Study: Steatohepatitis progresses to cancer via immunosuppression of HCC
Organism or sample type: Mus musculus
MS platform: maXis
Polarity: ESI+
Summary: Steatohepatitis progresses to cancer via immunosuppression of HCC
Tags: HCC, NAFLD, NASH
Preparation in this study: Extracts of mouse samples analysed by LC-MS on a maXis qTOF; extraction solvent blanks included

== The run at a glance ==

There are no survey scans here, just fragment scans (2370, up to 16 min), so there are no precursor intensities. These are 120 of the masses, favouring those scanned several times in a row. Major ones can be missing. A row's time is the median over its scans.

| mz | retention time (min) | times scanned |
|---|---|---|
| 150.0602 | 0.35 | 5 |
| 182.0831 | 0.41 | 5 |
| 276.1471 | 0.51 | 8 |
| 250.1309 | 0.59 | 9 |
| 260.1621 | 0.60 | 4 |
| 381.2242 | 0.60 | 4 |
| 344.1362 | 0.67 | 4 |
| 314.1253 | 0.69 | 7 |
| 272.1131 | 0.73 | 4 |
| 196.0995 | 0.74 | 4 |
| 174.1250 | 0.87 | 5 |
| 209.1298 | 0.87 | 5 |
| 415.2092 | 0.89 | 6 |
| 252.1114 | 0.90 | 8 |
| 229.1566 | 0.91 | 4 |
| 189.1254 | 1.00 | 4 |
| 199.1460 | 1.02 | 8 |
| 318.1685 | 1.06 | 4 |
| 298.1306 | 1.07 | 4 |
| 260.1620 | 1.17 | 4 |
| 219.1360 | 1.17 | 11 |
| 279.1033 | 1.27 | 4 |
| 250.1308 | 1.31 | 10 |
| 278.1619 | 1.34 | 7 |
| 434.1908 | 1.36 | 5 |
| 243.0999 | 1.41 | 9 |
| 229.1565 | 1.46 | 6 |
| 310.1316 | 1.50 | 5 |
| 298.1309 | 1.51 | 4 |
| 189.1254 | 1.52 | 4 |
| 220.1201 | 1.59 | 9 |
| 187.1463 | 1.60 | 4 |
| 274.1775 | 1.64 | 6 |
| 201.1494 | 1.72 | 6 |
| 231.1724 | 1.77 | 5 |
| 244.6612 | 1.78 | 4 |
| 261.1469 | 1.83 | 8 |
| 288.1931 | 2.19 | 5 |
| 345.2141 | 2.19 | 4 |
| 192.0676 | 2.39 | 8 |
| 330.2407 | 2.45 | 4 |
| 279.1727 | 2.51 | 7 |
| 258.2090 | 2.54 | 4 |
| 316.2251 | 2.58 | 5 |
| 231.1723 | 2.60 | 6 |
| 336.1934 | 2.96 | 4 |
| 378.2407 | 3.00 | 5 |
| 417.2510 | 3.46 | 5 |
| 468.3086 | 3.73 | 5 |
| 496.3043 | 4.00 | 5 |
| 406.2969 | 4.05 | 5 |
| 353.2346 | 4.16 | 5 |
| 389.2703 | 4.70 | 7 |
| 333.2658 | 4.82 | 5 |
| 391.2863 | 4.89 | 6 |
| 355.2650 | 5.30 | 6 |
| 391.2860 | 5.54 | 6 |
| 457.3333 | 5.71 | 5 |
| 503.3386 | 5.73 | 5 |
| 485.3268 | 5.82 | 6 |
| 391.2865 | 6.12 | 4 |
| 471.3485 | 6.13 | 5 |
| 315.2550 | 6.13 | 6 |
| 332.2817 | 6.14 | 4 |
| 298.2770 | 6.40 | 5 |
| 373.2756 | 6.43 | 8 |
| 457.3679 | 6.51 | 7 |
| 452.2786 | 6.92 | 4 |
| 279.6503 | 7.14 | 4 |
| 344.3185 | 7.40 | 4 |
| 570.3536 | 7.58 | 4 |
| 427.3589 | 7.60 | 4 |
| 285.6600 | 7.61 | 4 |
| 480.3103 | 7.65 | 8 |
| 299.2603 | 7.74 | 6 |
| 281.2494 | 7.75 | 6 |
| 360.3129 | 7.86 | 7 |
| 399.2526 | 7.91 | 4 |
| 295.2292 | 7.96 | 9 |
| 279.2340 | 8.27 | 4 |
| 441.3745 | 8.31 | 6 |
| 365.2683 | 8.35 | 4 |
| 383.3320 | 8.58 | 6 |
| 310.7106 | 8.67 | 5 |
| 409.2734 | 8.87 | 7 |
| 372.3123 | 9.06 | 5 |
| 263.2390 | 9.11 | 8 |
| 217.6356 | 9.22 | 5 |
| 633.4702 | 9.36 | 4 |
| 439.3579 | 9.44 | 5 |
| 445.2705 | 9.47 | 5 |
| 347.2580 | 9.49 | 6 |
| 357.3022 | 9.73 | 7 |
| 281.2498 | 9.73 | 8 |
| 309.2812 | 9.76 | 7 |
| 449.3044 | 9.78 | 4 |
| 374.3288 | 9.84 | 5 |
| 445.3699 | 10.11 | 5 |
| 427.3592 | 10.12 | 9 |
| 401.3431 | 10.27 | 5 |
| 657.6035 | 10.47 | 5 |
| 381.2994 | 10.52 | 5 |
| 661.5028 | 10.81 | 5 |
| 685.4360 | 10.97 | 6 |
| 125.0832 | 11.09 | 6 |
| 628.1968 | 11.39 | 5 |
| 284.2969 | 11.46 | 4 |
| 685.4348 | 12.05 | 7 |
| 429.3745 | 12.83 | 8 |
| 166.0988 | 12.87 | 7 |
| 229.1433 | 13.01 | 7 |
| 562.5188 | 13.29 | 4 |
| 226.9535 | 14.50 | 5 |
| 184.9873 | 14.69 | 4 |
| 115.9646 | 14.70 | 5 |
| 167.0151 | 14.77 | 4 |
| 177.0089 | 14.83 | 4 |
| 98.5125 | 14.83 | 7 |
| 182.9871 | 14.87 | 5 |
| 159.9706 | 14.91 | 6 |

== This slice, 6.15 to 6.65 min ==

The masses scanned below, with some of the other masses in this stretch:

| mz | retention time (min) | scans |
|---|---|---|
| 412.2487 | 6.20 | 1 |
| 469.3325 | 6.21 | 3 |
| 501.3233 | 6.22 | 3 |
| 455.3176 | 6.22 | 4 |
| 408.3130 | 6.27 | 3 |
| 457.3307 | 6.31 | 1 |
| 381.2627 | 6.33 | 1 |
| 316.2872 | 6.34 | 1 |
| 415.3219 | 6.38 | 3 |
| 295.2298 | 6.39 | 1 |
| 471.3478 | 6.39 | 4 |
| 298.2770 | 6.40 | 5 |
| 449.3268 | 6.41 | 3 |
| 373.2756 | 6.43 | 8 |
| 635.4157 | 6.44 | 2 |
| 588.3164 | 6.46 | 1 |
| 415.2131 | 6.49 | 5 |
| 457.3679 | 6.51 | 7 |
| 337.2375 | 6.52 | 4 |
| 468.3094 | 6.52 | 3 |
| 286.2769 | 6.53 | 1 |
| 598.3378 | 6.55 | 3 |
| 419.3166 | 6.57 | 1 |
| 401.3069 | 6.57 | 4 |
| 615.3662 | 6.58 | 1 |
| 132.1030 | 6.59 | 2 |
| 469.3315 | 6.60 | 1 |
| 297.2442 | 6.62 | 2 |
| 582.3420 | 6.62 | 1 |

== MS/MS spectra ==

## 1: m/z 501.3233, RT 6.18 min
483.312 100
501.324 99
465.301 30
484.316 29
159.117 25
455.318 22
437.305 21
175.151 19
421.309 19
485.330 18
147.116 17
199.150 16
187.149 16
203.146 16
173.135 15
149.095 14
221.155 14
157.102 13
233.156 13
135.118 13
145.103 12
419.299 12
Ion formula C30H45O6+; adduct and structure open. (p = 1.00)

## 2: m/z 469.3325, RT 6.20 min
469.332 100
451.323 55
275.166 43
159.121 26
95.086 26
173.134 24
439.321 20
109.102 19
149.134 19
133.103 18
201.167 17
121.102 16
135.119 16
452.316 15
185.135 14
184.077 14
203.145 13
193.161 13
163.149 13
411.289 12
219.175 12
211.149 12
Ion formula C30H45O4+; adduct and structure open. (p = 1.00)

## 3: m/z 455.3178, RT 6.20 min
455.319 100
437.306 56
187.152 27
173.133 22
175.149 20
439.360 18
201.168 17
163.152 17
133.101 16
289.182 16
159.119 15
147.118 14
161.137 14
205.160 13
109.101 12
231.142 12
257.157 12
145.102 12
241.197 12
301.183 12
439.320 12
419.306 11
Ion formula C29H43O4+; adduct and structure open. (p = 1.00)

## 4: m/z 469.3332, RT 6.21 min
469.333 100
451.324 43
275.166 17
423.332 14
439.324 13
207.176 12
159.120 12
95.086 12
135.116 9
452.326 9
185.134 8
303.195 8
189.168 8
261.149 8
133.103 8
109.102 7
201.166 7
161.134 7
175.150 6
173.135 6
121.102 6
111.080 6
Ion formula C30H45O4+; adduct and structure open. (p = 1.00)

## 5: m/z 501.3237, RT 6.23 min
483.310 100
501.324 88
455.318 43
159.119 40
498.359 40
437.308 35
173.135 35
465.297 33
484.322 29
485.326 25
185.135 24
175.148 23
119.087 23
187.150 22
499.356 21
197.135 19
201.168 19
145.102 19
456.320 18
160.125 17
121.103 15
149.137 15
Ion formula C30H45O6+; adduct and structure open. (p = 1.00)

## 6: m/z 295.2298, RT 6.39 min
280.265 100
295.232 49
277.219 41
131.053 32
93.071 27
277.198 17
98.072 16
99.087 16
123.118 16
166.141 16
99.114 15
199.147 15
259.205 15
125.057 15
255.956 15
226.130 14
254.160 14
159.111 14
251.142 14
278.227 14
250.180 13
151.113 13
Tentative composition C18H31O3+. This scan alone may not settle the call. Much of the strong signal is not assigned to this ion.

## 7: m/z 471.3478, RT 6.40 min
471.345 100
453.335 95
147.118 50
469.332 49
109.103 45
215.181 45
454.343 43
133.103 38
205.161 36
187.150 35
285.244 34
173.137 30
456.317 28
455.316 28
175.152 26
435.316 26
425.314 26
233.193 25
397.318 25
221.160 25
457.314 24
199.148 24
Ion formula C30H47O4+; adduct and structure open. (p = 0.94)

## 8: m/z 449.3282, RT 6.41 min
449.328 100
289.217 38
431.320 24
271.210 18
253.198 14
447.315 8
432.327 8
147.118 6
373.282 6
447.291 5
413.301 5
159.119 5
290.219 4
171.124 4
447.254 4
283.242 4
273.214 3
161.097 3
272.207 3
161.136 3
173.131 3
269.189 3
Ion formula C27H45O5+; adduct and structure open. (p = 0.96).
Candidates for C27H44O5 [M+H]+, with the chance of each: Paniculogenin, CC1COC2(OC3CC4C5CC(O)C6CC(O)CCC6(C)C5CCC4(C)C3C2C)C(O)C1 6%; CC1C2C(CC3C4CCC5CC(O)CC(O)C5(C)C4CCC32C)OC12CCC(C)(O)CO2 5%; CC1C2C(CC3C4CCC5CC(O)CC(O)C5(C)C4CCC32C)OC12CCC(C)(CO)O2 4%; Asperagenin, CC1C2C(CC3C4CC(O)C5CC(O)CCC5(C)C4CCC32C)OC12CCC(C)(O)CO2 3%; other 82%

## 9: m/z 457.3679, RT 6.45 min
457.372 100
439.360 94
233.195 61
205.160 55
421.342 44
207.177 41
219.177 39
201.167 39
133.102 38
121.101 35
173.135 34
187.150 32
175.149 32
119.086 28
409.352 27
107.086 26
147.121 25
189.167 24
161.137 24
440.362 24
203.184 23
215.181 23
Likely formula C30H48O3 ([M+H]+, ion C30H49O3+). (p = 0.82)

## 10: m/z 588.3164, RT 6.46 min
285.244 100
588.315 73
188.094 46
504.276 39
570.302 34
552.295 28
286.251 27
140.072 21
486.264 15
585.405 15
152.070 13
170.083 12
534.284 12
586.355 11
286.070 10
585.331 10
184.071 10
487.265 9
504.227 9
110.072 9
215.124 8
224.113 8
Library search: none. Ranked ion formulas (unconfirmed): C30H47NNaO9+ 0.24. Neutral losses: H2O to 570.302, 2 H2O to 552.295, 3 H2O to 534.284.

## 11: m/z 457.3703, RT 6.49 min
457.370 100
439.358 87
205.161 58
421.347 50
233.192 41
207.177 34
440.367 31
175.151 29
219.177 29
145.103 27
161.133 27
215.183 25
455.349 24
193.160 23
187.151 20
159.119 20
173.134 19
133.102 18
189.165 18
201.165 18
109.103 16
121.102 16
Likely formula C30H48O3 ([M+H]+, ion C30H49O3+). (p = 0.82)

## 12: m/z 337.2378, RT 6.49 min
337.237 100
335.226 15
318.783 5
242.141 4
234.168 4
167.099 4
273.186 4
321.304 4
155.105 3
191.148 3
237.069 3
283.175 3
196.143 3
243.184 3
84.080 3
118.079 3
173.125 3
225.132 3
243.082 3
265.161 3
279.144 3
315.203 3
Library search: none. No formula scored well. By mass alone: 84.080 C5H10N+. Commonly read as 84.080 (lysine or pipecolate immonium), though other structures fit.

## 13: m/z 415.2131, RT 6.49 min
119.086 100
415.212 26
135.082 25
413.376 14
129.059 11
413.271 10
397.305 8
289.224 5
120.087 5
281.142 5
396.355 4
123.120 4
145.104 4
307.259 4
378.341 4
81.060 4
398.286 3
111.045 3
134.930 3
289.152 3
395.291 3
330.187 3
Tentative composition C24H31O6+. (p = 0.57)

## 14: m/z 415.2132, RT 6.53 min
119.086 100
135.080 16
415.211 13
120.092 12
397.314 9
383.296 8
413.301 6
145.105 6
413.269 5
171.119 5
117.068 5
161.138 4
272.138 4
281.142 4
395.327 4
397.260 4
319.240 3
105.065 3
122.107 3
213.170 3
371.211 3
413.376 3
Likely formula C24H30O6 ([M+H]+, ion C24H31O6+). (p = 0.82)

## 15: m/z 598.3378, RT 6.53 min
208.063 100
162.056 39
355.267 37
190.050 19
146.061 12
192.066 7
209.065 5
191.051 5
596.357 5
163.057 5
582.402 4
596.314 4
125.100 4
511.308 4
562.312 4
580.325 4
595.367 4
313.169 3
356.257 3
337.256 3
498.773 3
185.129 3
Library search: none. Ranked ion formulas (unconfirmed): C27H53NO11P+ 0.76. If right, neutral C27H52NO11P, [M+H]+.

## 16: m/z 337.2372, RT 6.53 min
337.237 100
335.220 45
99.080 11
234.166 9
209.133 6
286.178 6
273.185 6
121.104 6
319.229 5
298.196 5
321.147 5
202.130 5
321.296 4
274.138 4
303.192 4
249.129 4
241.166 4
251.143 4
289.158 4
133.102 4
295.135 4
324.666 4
Tentative composition C20H33O4+. Another ion of the same compound would help confirm this.

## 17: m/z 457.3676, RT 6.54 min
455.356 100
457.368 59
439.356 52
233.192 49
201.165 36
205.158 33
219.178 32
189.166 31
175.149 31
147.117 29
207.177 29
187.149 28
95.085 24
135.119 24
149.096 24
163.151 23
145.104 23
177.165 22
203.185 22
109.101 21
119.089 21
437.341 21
Likely formula C30H48O3 ([M+H]+, ion C30H49O3+). (p = 0.76)

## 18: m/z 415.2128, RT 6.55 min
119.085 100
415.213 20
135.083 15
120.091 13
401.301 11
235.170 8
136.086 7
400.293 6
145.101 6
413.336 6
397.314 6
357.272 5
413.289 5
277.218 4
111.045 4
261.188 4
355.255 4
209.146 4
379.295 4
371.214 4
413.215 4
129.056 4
Likely formula C24H30O6 ([M+H]+, ion C24H31O6+). (p = 0.82)

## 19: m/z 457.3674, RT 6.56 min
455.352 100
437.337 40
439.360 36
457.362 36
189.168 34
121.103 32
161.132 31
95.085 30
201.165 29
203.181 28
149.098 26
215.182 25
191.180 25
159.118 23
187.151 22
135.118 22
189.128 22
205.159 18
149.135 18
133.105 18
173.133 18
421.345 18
Likely formula C30H48O3 ([M+H]+, ion C30H49O3+). (p = 0.84)

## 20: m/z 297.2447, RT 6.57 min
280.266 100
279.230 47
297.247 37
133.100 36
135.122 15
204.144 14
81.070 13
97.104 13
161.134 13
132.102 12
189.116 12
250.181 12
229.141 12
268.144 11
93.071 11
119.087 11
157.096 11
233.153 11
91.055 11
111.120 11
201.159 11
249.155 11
Tentative composition C18H33O3+. Much of the strong signal is not assigned to this ion.

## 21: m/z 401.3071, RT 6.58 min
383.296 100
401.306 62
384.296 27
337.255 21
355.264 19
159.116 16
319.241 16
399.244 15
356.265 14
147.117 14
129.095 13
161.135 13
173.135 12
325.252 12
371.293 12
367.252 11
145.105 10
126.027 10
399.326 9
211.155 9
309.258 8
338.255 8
Tentatively CCOC(=O)CCC(C)C1CCC2C3C(O)C(O)C4CC(O)CCC4(C)C3CCC12C or a related isomer (C26H44O5, [M+H-2H2O]+). (p = 0.51). Likely class: Steroids and steroid derivatives.
Candidates for C26H44O5 [M+H-2H2O]+, with the chance of each: CCOC(=O)CCC(C)C1CCC2C3C(O)C(O)C4CC(O)CCC4(C)C3CCC12C 40%; other 60%

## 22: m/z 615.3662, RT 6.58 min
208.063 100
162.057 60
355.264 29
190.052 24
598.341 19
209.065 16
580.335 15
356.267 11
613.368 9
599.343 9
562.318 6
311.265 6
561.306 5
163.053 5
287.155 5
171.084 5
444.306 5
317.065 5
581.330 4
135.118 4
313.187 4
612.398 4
Tentative composition C34H51N2O8+. (p = 0.65) Likely class: Steroids and steroid derivatives.

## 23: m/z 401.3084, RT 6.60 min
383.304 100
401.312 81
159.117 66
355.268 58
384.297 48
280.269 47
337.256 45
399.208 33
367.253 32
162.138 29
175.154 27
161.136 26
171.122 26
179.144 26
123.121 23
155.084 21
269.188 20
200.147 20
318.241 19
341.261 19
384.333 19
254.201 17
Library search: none. No formula scored well. Neutral losses: C2H6O to 355.268.

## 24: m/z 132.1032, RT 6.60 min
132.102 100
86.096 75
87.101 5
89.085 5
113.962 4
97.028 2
Tentatively Leucine, CC(C)CC(N)C(=O)O or a related isomer (C6H13NO2, [M+H]+). (p = 0.61) Likely class: Carboxylic acids and derivatives.

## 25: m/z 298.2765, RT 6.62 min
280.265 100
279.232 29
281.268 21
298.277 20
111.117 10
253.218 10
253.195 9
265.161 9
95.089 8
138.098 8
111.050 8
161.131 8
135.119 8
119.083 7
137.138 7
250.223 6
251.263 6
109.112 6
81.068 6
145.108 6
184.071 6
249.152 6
Tentative composition C18H36NO2+. (p = 0.83)

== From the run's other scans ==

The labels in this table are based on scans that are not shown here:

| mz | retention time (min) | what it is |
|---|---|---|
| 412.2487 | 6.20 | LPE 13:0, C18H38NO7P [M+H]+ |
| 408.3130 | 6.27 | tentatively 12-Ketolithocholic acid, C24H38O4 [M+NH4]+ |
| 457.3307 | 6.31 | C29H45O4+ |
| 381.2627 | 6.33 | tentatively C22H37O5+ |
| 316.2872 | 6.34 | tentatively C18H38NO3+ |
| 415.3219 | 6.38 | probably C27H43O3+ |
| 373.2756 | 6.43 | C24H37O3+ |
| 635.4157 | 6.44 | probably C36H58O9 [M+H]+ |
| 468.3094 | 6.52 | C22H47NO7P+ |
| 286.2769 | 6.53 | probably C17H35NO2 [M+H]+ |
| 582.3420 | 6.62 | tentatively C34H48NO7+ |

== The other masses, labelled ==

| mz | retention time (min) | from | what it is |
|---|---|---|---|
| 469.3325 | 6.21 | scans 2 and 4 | C30H45O4+ |
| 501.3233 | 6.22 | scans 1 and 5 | C30H45O6+ |
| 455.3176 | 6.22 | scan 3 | C29H43O4+ |
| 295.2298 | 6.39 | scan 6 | tentatively C18H31O3+ (the spectrum may be mixed) |
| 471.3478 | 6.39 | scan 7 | C30H47O4+ |
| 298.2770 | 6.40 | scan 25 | tentatively C18H36NO2+ |
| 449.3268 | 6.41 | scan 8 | C27H45O5+ |
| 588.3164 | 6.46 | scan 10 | unknown |
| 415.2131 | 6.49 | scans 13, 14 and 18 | probably C24H30O6 [M+H]+ |
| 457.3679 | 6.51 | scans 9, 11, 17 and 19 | probably C30H48O3 [M+H]+ |
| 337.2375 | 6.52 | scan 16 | tentatively C20H33O4+ |
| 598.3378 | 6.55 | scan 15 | unknown |
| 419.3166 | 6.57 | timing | probably [M+H-H2O]+ of the molecule that gives 401.3069 (C26H44O5) |
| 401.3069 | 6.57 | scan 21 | tentatively CCOC(=O)CCC(C)C1CCC2C3C(O)C(O)C4CC(O)CCC4(C)C3CCC12C or an isomer, C26H44O5 [M+H-2H2O]+ |
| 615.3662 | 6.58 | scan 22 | tentatively C34H51N2O8+ |
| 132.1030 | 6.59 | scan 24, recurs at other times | tentatively Leucine or an isomer, C6H13NO2 [M+H]+ (perhaps background, or a peak's tail) |
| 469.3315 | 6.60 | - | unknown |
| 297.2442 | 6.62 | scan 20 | tentatively C18H33O3+ (the spectrum may be mixed) |

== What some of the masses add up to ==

- At 6.57 min, 2 masses probably come from one molecule, tentatively CCOC(=O)CCC(C)C1CCC2C3C(O)C(O)C4CC(O)CCC4(C)C3CCC12C or an isomer (C26H44O5): 401.3069 [M+H-2H2O]+ and 419.3166 [M+H-H2O]+.